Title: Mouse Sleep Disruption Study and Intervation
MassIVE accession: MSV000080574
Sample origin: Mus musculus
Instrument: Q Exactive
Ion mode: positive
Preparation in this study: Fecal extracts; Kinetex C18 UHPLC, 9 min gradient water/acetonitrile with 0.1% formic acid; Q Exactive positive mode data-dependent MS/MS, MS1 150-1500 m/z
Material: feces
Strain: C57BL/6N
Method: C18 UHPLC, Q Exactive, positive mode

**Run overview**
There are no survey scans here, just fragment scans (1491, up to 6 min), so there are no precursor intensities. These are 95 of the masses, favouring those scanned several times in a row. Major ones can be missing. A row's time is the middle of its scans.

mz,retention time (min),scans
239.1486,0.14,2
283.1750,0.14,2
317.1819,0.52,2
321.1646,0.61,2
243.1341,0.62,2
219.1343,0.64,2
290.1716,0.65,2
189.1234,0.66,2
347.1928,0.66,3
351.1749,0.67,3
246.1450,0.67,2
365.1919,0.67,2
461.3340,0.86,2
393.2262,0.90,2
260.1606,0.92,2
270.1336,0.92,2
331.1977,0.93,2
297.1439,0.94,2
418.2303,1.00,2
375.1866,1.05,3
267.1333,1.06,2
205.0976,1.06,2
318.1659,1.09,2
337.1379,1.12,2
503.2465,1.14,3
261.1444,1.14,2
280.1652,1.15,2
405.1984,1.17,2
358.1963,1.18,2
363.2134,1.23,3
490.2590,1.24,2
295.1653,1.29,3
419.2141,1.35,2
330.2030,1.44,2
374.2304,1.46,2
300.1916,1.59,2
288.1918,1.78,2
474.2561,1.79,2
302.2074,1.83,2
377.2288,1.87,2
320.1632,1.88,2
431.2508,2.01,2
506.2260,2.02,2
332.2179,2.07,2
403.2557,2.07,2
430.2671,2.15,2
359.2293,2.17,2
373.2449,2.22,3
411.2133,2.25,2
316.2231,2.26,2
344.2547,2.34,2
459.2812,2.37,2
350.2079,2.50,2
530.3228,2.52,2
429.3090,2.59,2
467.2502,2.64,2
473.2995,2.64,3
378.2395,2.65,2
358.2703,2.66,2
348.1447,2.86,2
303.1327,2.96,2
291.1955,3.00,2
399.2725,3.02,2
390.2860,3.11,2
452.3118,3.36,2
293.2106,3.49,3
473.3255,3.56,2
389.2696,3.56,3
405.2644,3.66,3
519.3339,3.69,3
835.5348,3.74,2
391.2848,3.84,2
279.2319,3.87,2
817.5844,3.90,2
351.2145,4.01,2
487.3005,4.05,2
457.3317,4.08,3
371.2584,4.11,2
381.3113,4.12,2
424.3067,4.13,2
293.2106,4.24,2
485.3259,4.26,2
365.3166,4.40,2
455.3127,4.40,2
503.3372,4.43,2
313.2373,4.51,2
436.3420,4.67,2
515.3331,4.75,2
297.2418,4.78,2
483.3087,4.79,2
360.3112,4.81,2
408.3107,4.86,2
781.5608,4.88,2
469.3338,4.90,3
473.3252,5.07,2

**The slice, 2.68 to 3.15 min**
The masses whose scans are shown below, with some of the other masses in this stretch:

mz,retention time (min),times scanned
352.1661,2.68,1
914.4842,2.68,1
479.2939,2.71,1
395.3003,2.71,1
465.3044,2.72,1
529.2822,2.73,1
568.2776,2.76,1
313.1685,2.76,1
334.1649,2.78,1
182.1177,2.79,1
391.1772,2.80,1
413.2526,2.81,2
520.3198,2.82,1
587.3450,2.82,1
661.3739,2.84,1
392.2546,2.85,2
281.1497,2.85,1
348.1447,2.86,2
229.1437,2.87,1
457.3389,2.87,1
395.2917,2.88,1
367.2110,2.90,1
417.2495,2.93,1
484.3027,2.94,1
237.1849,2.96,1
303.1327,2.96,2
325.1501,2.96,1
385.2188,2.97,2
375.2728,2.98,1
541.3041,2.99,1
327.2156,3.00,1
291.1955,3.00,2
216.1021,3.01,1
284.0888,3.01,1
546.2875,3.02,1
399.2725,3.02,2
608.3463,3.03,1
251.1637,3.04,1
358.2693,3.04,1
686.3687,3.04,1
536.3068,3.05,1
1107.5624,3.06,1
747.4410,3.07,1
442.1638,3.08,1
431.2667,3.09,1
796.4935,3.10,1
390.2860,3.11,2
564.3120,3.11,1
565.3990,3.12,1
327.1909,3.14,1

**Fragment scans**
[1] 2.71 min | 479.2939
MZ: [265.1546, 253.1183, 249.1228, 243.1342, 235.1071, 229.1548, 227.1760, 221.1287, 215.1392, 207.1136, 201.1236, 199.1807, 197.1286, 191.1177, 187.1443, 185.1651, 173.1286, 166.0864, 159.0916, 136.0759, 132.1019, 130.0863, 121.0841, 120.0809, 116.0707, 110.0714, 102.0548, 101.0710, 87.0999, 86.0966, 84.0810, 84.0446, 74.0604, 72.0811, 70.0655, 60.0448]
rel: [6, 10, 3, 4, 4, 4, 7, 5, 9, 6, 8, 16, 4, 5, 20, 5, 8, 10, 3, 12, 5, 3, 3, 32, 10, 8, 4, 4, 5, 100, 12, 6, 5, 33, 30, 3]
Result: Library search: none. Ranked ion formulas (unconfirmed): C26H43N2O4S+ 0.53. If C26H43N2O4S+: peaks explained: 265.1546 C14H21N2O3+, 253.1183 C12H17N2O4+, 235.1071 C12H15N2O3+, 227.1760 C12H23N2O2+, 221.1287 C12H17N2O2+, 215.1392 C10H19N2O3+, 207.1136 C11H15N2O2+, 201.1236 C9H17N2O3+, 199.1807 C11H23N2O+, 191.1177 C11H15N2O+, 187.1443 C9H19N2O2+, 185.1651 C10H21N2O+, 173.1286 C8H17N2O2+, 166.0864 C9H12NO2+, 136.0759 C8H10NO+, 132.1019 C6H14NO2+, 116.0707 C5H10NO2+, 101.0710 C4H9N2O+, 86.0966 C5H12N+, 84.0810 C5H10N+, 84.0446 C4H6NO+, 74.0604 C3H8NO+, 72.0811 C4H10N+, 70.0655 C4H8N+.

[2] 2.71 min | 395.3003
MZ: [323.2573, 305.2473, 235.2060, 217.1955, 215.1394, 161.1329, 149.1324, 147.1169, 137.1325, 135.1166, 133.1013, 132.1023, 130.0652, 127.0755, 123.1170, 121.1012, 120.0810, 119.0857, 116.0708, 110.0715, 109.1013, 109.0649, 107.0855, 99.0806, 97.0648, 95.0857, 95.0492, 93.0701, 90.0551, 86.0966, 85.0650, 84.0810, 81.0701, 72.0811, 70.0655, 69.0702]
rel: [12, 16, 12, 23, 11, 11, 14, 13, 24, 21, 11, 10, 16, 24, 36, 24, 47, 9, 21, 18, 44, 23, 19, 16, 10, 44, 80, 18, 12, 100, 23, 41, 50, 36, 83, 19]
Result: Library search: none. Formula: undetermined. Fragments with one fitting formula: 161.1329 C12H17+, 149.1324 C11H17+, 147.1169 C11H15+, 137.1325 C10H17+, 135.1166 C10H15+, 133.1013 C10H13+, 132.1023 C6H14NO2+, 130.0652 C9H8N+, 123.1170 C9H15+, 121.1012 C9H13+, 119.0857 C9H11+, 116.0708 C5H10NO2+, 109.1013 C8H13+, 107.0855 C8H11+, 99.0806 C6H11O+, 95.0857 C7H11+, 93.0701 C7H9+, 90.0551 C3H8NO2+, 86.0966 C5H12N+, 85.0650 C5H9O+, 84.0810 C5H10N+, 81.0701 C6H9+, 72.0811 C4H10N+, 70.0655 C4H8N+, 69.0702 C5H9+.

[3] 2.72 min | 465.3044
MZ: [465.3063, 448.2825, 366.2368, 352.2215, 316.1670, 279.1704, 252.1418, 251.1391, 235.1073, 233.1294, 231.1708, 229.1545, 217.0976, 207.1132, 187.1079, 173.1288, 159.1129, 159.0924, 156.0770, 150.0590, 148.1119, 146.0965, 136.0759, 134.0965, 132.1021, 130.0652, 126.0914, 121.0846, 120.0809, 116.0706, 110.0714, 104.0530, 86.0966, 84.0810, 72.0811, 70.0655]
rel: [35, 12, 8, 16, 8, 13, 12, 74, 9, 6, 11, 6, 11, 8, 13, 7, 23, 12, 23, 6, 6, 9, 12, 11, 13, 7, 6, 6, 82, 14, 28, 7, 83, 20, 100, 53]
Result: Tentative composition C22H42N4NaO5+. Another ion of the same compound would help confirm this. Confidence 0.65.
Fragment ions:
70.0655: C4H8N+
72.0811: C4H10N+
84.0810: C5H10N+
86.0966: C5H12N+
110.0714: C5H8N3+
116.0706: C5H10NO2+
126.0914: C7H12NO+
130.0652: C9H8N+
132.1021: C6H14NO2+
134.0965: C9H12N+
136.0759: C8H10NO+
146.0965: C10H12N+
148.1119: C10H14N+
156.0770: C6H10N3O2+
159.0924: C10H11N2+
159.1129: C7H15N2O2+
173.1288: C8H17N2O2+
187.1079: C8H15N2O3+
207.1132: C11H15N2O2+
217.0976: C12H13N2O2+
229.1545: C11H21N2O3+
231.1708: C11H23N2O3+
235.1073: C12H15N2O3+
251.1391: C13H19N2O3+
279.1704: C15H23N2O3+
366.2368: C17H33N3NaO4+ (loss of C5H9NO)
465.3063: precursor

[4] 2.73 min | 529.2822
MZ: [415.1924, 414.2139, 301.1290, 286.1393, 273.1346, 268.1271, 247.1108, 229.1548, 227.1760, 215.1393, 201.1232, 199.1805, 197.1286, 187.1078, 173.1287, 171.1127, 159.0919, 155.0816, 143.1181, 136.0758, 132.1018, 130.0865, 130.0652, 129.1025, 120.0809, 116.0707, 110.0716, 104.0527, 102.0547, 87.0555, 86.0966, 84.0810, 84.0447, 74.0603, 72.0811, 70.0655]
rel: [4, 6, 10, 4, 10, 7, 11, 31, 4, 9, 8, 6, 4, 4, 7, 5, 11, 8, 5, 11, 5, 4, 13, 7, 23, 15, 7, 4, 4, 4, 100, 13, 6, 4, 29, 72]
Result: C23H41N6O6S+; most likely C23H40N6O6S as [M+H]+. No structure assigned. Confidence 0.81.
Possible structures for C23H40N6O6S [M+H]+ (probability):
CSCCC(NC(=O)C1CCCN1C(=O)C(CCCCN)NC(=O)CNC(=O)C1CCCN1)C(=O)O (in silico), p=17%
not listed, p=83%
Fragment ions:
70.0655: C4H8N+
72.0811: C4H10N+
84.0447: C4H6NO+
84.0810: C5H10N+
86.0966: C5H12N+
87.0555: C3H7N2O+
102.0547: C4H8NO2+
104.0527: C4H10NS+
110.0716: C5H8N3+
116.0707: C5H10NO2+
129.1025: C6H13N2O+
130.0652: C9H8N+
132.1018: C6H14NO2+
136.0758: C8H10NO+
143.1181: C7H15N2O+
155.0816: C7H11N2O2+
159.0919: C10H11N2+
171.1127: C8H15N2O2+
173.1287: C8H17N2O2+
187.1078: C8H15N2O3+
197.1286: C10H17N2O2+
199.1805: C11H23N2O+
201.1232: C9H17N2O3+
215.1393: C10H19N2O3+
229.1548: C11H21N2O3+
301.1290: C7H21N6O5S+
414.2139: C21H28N5O4+

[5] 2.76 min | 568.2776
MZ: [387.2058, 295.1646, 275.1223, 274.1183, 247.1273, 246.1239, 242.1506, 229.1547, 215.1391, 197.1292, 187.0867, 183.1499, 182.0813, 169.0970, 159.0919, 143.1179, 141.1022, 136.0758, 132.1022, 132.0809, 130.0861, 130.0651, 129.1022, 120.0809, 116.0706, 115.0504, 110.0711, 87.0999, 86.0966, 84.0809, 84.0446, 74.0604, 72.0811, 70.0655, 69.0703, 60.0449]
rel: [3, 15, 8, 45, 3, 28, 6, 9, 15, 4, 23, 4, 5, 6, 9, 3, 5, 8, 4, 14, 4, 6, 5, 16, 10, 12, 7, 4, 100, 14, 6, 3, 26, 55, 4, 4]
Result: Tentative composition C29H38N5O7+. Confidence 0.68.
Fragment ions:
70.0655: C4H8N+
72.0811: C4H10N+
84.0446: C4H6NO+
84.0809: C5H10N+
86.0966: C5H12N+
110.0711: C5H8N3+
115.0504: C4H7N2O2+
116.0706: C5H10NO2+
129.1022: C6H13N2O+
130.0651: C9H8N+
132.0809: C9H10N+
136.0758: C8H10NO+
141.1022: C7H13N2O+
159.0919: C10H11N2+
169.0970: C8H13N2O2+
182.0813: C9H12NO3+
187.0867: C11H11N2O+
215.1391: C10H19N2O3+
229.1547: C11H21N2O3+
242.1506: C11H20N3O3+
246.1239: C13H16N3O2+
274.1183: C14H16N3O3+
295.1646: C15H23N2O4+

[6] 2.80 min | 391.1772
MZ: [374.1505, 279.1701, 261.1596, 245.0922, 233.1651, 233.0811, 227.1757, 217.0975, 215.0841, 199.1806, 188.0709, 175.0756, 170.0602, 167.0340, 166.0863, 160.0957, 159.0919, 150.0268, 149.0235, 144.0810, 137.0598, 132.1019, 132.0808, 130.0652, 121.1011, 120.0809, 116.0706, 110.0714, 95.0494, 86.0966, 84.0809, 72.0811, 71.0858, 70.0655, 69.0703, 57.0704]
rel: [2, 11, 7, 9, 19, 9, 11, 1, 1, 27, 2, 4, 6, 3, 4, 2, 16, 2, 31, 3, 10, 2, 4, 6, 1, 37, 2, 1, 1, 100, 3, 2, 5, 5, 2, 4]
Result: Tentatively H-trp-trp-oh, NC(Cc1c[nH]c2ccccc12)C(=O)NC(Cc1c[nH]c2ccccc12)C(=O)O or a related isomer (C22H22N4O3, [M+H]+). Confidence 0.58.
Fragment ions:
70.0655: C4H8N+
71.0858: C5H11+
86.0966: C5H12N+
130.0652: C9H8N+
137.0598: C8H9O2+
149.0235: C8H5O3+
159.0919: C10H11N2+
166.0863: C9H12NO2+
170.0602: C11H8NO+
175.0756: C11H11O2+
233.0811: C14H9N4+
245.0922: C13H13N2O3+

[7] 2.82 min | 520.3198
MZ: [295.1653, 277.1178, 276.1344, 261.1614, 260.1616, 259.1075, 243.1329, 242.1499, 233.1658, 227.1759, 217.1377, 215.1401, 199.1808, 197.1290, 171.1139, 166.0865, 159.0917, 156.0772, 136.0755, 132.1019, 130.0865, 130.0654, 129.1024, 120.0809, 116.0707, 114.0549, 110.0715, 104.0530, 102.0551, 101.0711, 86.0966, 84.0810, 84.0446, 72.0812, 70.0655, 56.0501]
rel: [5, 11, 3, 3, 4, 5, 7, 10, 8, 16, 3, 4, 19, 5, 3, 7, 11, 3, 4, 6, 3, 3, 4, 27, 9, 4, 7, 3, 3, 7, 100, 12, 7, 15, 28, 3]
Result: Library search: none. Ranked ion formulas (unconfirmed): C28H46N3O4S+ 0.09. Fragments with one fitting formula: 159.0917 C10H11N2+, 116.0707 C5H10NO2+, 101.0711 C4H9N2O+, 86.0966 C5H12N+, 84.0810 C5H10N+, 84.0446 C4H6NO+, 72.0812 C4H10N+, 70.0655 C4H8N+.

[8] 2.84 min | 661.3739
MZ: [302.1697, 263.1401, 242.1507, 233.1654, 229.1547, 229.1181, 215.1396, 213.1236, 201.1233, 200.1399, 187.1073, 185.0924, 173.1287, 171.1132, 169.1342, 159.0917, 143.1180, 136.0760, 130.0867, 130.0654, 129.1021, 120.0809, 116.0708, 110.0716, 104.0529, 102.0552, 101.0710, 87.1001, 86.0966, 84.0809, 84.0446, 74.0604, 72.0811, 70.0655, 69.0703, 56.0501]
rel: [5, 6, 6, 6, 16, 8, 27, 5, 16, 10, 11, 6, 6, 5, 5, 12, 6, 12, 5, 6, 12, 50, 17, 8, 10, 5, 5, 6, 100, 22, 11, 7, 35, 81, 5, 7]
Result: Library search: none. Formula: undetermined. Fragments with one fitting formula: 173.1287 C8H17N2O2+, 159.0917 C10H11N2+, 136.0760 C8H10NO+, 130.0654 C9H8N+, 116.0708 C5H10NO2+, 86.0966 C5H12N+, 84.0809 C5H10N+, 84.0446 C4H6NO+, 74.0604 C3H8NO+, 72.0811 C4H10N+, 70.0655 C4H8N+, 56.0501 C3H6N+.

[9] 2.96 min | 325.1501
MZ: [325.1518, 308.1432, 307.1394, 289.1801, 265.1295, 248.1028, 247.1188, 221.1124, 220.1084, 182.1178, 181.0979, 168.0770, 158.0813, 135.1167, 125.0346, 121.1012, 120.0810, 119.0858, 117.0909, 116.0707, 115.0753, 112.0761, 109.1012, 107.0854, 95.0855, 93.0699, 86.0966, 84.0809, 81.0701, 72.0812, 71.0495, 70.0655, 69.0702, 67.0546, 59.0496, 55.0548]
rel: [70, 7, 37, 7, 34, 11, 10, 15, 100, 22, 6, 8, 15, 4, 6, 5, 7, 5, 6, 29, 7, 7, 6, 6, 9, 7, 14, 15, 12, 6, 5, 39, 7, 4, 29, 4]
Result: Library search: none. Ranked ion formulas (unconfirmed): C14H21N4O5+ 0.78. If right, neutral C14H20N4O5, [M+H]+. If C14H21N4O5+: fragment formulas: 307.1394 C14H19N4O4+, 265.1295 C12H17N4O3+, 248.1028 C12H14N3O3+, 247.1188 C12H15N4O2+, 220.1084 C11H14N3O2+, 182.1178 C10H16NO2+, 181.0979 C9H13N2O2+, 168.0770 C7H10N3O2+, 158.0813 C7H12NO3+, 135.1167 C10H15+, 125.0346 C5H5N2O2+, 121.1012 C9H13+, 119.0858 C9H11+, 117.0909 C6H13O2+, 116.0707 C5H10NO2+, 115.0753 C6H11O2+, 112.0761 C6H10NO+, 109.1012 C8H13+, 107.0854 C8H11+, 95.0855 C7H11+, 93.0699 C7H9+, 86.0966 C5H12N+, 84.0809 C5H10N+, 81.0701 C6H9+, 72.0812 C4H10N+, 71.0495 C4H7O+, 70.0655 C4H8N+, 69.0702 C5H9+, 67.0546 C5H7+, 59.0496 C3H7O+, 55.0548 C4H7+. Precursor loses H2O to 307.1394, C2H4O2 to 265.1295.

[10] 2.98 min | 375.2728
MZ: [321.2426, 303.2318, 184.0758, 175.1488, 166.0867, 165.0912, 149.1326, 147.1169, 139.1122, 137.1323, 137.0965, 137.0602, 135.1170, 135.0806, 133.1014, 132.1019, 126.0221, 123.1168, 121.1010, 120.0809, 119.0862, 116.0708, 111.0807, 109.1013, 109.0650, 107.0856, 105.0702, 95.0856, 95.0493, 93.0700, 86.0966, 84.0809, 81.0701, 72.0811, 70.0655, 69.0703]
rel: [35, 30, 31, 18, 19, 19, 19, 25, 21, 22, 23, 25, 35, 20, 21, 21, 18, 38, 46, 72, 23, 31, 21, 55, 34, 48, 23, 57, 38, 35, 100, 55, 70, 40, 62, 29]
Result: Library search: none. Formula: undetermined. Precursor loses 3 H2O to 321.2426. Fragments with one fitting formula: 149.1326 C11H17+, 147.1169 C11H15+, 139.1122 C9H15O+, 137.1323 C10H17+, 137.0965 C9H13O+, 135.1170 C10H15+, 135.0806 C9H11O+, 133.1014 C10H13+, 123.1168 C9H15+, 121.1010 C9H13+, 119.0862 C9H11+, 116.0708 C5H10NO2+, 111.0807 C7H11O+, 109.1013 C8H13+, 109.0650 C7H9O+, 107.0856 C8H11+, 105.0702 C8H9+, 95.0856 C7H11+, 95.0493 C6H7O+, 93.0700 C7H9+, 86.0966 C5H12N+, 84.0809 C5H10N+, 81.0701 C6H9+, 72.0811 C4H10N+, 70.0655 C4H8N+, 69.0703 C5H9+.

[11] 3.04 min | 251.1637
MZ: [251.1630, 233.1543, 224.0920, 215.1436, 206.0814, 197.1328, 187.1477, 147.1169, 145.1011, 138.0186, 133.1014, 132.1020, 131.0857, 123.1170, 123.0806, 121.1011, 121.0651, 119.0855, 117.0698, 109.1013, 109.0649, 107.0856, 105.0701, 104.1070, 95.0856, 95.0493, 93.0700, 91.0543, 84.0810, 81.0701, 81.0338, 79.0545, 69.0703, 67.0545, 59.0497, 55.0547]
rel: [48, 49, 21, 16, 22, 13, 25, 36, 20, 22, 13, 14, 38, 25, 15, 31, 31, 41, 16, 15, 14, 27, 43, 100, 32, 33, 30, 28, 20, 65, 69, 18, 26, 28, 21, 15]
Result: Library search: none. Formula: undetermined. Precursor loses H2O to 233.1543, 2 H2O to 215.1436, 3 H2O to 197.1328, CH2O2 + H2O to 187.1477. Fragments with one fitting formula: 147.1169 C11H15+, 145.1011 C11H13+, 133.1014 C10H13+, 131.0857 C10H11+, 123.1170 C9H15+, 123.0806 C8H11O+, 121.1011 C9H13+, 121.0651 C8H9O+, 119.0855 C9H11+, 117.0698 C9H9+, 109.1013 C8H13+, 109.0649 C7H9O+, 107.0856 C8H11+, 105.0701 C8H9+, 104.1070 C5H14NO+, 95.0856 C7H11+, 95.0493 C6H7O+, 93.0700 C7H9+, 91.0543 C7H7+, 84.0810 C5H10N+, 81.0701 C6H9+, 81.0338 C5H5O+, 79.0545 C6H7+, 69.0703 C5H9+, 67.0545 C5H7+, 59.0497 C3H7O+, 55.0547 C4H7+.

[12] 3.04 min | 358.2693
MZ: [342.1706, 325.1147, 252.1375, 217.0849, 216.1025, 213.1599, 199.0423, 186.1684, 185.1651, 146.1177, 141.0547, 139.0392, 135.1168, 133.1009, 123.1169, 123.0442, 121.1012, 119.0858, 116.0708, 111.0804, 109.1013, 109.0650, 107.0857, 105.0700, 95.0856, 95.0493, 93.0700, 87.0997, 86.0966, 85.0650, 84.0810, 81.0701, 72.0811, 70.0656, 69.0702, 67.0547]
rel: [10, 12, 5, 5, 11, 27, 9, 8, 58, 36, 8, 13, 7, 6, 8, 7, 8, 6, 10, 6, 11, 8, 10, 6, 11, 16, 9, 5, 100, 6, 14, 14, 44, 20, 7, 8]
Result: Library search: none. Ranked ion formulas (unconfirmed): C18H36N3O4+ 0.30. Fragments with one fitting formula: 139.0392 C7H7O3+, 135.1168 C10H15+, 133.1009 C10H13+, 123.1169 C9H15+, 121.1012 C9H13+, 119.0858 C9H11+, 116.0708 C5H10NO2+, 109.1013 C8H13+, 109.0650 C7H9O+, 107.0857 C8H11+, 105.0700 C8H9+, 95.0856 C7H11+, 95.0493 C6H7O+, 93.0700 C7H9+, 86.0966 C5H12N+, 85.0650 C5H9O+, 84.0810 C5H10N+, 81.0701 C6H9+, 72.0811 C4H10N+, 70.0656 C4H8N+, 69.0702 C5H9+, 67.0547 C5H7+.

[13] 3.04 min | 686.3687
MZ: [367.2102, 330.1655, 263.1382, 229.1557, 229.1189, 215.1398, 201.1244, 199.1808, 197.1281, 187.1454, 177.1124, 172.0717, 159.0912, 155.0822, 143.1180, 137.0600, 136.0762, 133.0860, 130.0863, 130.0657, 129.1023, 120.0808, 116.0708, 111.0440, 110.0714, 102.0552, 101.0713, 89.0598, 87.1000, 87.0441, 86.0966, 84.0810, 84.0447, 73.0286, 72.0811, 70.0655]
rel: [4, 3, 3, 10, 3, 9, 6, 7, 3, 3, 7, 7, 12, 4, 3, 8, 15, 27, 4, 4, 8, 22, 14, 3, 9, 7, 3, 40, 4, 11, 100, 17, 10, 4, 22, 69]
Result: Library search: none. Formula: undetermined. Fragments with one fitting formula: 159.0912 C10H11N2+, 136.0762 C8H10NO+, 116.0708 C5H10NO2+, 102.0552 C4H8NO2+, 89.0598 C4H9O2+, 87.0441 C4H7O2+, 86.0966 C5H12N+, 84.0810 C5H10N+, 84.0447 C4H6NO+, 72.0811 C4H10N+, 70.0655 C4H8N+.

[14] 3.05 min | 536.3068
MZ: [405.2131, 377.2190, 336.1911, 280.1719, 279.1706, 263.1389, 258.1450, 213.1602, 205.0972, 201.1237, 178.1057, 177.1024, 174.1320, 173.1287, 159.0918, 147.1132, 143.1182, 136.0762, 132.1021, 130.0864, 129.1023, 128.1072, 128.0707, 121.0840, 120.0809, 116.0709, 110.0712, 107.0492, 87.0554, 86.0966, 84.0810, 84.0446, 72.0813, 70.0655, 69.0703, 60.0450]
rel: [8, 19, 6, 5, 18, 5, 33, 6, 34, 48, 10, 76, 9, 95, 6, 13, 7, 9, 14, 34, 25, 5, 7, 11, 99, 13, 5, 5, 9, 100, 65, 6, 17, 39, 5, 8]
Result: Tentative composition C26H42N5O7+. Another ion of the same compound would help confirm this. Confidence 0.84.
Fragment ions:
60.0450: C2H6NO+
69.0703: C5H9+
70.0655: C4H8N+
72.0813: C4H10N+
84.0446: C4H6NO+
84.0810: C5H10N+
86.0966: C5H12N+
87.0554: C3H7N2O+
107.0492: C7H7O+
110.0712: C5H8N3+
116.0709: C5H10NO2+
128.0707: C6H10NO2+
128.1072: C7H14NO+
129.1023: C6H13N2O+
132.1021: C6H14NO2+
136.0762: C8H10NO+
143.1182: C7H15N2O+
147.1132: C6H15N2O2+
159.0918: C10H11N2+
173.1287: C8H17N2O2+
177.1024: C10H13N2O+
201.1237: C9H17N2O3+
205.0972: C11H13N2O2+
213.1602: C11H21N2O2+
258.1450: C11H20N3O4+
263.1389: C14H19N2O3+
279.1706: C15H23N2O3+
336.1911: C17H26N3O4+
377.2190: C19H29N4O4+
405.2131: C20H29N4O5+

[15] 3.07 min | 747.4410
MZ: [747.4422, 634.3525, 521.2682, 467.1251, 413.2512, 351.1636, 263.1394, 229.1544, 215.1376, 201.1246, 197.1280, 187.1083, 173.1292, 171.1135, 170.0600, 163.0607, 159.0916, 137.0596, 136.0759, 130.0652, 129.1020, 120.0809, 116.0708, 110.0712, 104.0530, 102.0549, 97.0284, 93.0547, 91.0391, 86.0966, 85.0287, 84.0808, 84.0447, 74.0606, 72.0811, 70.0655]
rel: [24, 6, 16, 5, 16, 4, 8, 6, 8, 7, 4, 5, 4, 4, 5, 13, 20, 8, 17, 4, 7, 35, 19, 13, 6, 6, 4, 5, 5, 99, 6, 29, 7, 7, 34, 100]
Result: C34H60N8NaO9+; most likely C34H60N8O9 as [M+Na]+. No structure assigned. Another ion of the same compound would help confirm this. Confidence 0.81.
Fragment ions:
70.0655: C4H8N+
72.0811: C4H10N+
74.0606: C3H8NO+
84.0447: C4H6NO+
84.0808: C5H10N+
85.0287: C4H5O2+
86.0966: C5H12N+
91.0391: C3H7O3+
93.0547: C3H9O3+
97.0284: C5H5O2+
102.0549: C4H8NO2+
110.0712: C5H8N3+
116.0708: C5H10NO2+
129.1020: C6H13N2O+
130.0652: C9H8N+
136.0759: C8H10NO+
137.0596: C8H9O2+
159.0916: C10H11N2+
170.0600: C11H8NO+
171.1135: C8H15N2O2+
173.1292: C8H17N2O2+
187.1083: C8H15N2O3+
197.1280: C10H17N2O2+
229.1544: C11H21N2O3+
467.1251: C14H20N8NaO9+
634.3525: C28H49N7NaO8+
747.4422: precursor

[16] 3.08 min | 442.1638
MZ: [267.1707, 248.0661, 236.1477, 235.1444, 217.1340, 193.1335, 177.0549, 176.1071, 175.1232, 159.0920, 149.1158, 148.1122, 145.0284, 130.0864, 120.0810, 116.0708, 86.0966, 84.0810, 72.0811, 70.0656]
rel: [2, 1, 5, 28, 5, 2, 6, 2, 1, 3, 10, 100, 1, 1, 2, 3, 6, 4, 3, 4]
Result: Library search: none. Ranked ion formulas (unconfirmed): C19H28N3O7S+ 0.33. Fragments with one fitting formula: 148.1122 C10H14N+, 86.0966 C5H12N+.

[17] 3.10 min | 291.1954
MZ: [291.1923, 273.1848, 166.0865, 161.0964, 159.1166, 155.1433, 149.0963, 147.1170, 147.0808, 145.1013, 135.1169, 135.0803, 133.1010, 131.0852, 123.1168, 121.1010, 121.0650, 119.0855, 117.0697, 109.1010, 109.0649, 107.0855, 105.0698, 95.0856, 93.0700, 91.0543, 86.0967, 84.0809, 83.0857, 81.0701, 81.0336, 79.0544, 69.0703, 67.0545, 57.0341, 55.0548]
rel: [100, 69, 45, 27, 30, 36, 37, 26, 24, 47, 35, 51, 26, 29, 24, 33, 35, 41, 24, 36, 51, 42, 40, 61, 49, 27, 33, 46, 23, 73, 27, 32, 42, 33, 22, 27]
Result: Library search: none. Formula: undetermined. Precursor loses H2O to 273.1848. Fragments with one fitting formula: 159.1166 C12H15+, 155.1433 C10H19O+, 149.0963 C10H13O+, 147.1170 C11H15+, 145.1013 C11H13+, 135.1169 C10H15+, 133.1010 C10H13+, 131.0852 C10H11+, 123.1168 C9H15+, 121.1010 C9H13+, 121.0650 C8H9O+, 119.0855 C9H11+, 117.0697 C9H9+, 109.1010 C8H13+, 107.0855 C8H11+, 105.0698 C8H9+, 95.0856 C7H11+, 93.0700 C7H9+, 91.0543 C7H7+, 86.0967 C5H12N+, 84.0809 C5H10N+, 83.0857 C6H11+, 81.0701 C6H9+, 81.0336 C5H5O+, 79.0544 C6H7+, 69.0703 C5H9+, 67.0545 C5H7+, 57.0341 C3H5O+, 55.0548 C4H7+.

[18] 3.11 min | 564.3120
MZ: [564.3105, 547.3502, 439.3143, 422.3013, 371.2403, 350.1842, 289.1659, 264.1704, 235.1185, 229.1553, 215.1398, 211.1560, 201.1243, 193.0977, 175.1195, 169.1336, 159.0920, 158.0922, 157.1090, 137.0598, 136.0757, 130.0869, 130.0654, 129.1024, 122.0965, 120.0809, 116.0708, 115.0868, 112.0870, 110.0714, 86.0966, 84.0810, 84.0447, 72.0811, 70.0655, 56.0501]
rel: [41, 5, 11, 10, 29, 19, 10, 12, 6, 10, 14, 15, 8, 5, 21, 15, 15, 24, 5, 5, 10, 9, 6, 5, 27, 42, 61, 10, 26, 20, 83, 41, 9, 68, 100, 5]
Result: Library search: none. Formula: undetermined. Fragments with one fitting formula: 159.0920 C10H11N2+, 158.0922 C6H12N3O2+, 130.0654 C9H8N+, 129.1024 C6H13N2O+, 122.0965 C8H12N+, 116.0708 C5H10NO2+, 115.0868 C5H11N2O+, 112.0870 C5H10N3+, 86.0966 C5H12N+, 84.0810 C5H10N+, 84.0447 C4H6NO+, 72.0811 C4H10N+, 70.0655 C4H8N+, 56.0501 C3H6N+.

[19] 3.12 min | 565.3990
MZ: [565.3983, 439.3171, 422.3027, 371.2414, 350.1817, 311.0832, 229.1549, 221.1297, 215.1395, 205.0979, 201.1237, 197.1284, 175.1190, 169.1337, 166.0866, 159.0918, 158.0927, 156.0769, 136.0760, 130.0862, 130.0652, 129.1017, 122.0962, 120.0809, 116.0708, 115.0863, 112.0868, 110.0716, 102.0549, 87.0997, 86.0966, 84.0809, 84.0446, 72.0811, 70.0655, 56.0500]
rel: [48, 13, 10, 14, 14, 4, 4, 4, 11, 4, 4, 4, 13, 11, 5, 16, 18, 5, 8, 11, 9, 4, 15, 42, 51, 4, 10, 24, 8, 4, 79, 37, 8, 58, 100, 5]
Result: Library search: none. Formula: undetermined. Fragments with one fitting formula: 159.0918 C10H11N2+, 136.0760 C8H10NO+, 130.0652 C9H8N+, 122.0962 C8H12N+, 116.0708 C5H10NO2+, 112.0868 C5H10N3+, 102.0549 C4H8NO2+, 86.0966 C5H12N+, 84.0809 C5H10N+, 84.0446 C4H6NO+, 72.0811 C4H10N+, 70.0655 C4H8N+.

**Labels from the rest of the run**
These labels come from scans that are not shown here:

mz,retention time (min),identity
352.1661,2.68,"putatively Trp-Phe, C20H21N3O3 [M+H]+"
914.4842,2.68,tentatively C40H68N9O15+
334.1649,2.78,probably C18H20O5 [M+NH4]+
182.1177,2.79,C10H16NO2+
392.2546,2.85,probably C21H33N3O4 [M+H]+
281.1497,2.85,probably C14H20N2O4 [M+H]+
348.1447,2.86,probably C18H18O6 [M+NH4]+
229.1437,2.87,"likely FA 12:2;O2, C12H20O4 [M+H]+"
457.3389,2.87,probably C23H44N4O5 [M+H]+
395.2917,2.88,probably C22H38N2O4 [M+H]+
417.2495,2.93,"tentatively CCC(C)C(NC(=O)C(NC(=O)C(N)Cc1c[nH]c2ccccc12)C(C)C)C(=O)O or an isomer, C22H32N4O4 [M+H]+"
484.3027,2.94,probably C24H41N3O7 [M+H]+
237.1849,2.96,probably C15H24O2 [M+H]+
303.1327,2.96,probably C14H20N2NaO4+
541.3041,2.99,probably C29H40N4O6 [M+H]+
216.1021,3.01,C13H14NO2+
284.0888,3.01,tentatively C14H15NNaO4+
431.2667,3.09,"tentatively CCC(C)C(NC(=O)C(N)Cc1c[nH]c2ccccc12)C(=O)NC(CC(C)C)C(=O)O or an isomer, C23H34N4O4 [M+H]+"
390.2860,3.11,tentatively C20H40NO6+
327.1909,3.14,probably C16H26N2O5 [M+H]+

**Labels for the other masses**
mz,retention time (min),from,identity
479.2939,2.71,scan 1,unassigned
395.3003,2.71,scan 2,unassigned
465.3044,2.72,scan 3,tentatively C22H42N4NaO5+
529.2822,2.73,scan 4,probably C23H40N6O6S [M+H]+
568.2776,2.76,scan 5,tentatively C29H38N5O7+
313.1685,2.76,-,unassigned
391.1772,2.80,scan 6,"tentatively H-trp-trp-oh or an isomer, C22H22N4O3 [M+H]+"
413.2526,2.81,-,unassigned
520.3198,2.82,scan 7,unassigned
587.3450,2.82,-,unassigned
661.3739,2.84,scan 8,unassigned
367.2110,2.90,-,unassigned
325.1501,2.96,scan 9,unassigned
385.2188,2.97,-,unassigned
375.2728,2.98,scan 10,unassigned
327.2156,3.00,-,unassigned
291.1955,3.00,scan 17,unassigned
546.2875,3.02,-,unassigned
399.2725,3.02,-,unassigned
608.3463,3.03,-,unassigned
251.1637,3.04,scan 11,unassigned
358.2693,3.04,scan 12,unassigned
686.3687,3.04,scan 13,unassigned
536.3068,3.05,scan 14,tentatively C26H42N5O7+
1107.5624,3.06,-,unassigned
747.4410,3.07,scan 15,probably C34H60N8O9 [M+Na]+
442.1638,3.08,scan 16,unassigned
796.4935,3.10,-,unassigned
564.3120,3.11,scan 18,unassigned
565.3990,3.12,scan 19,unassigned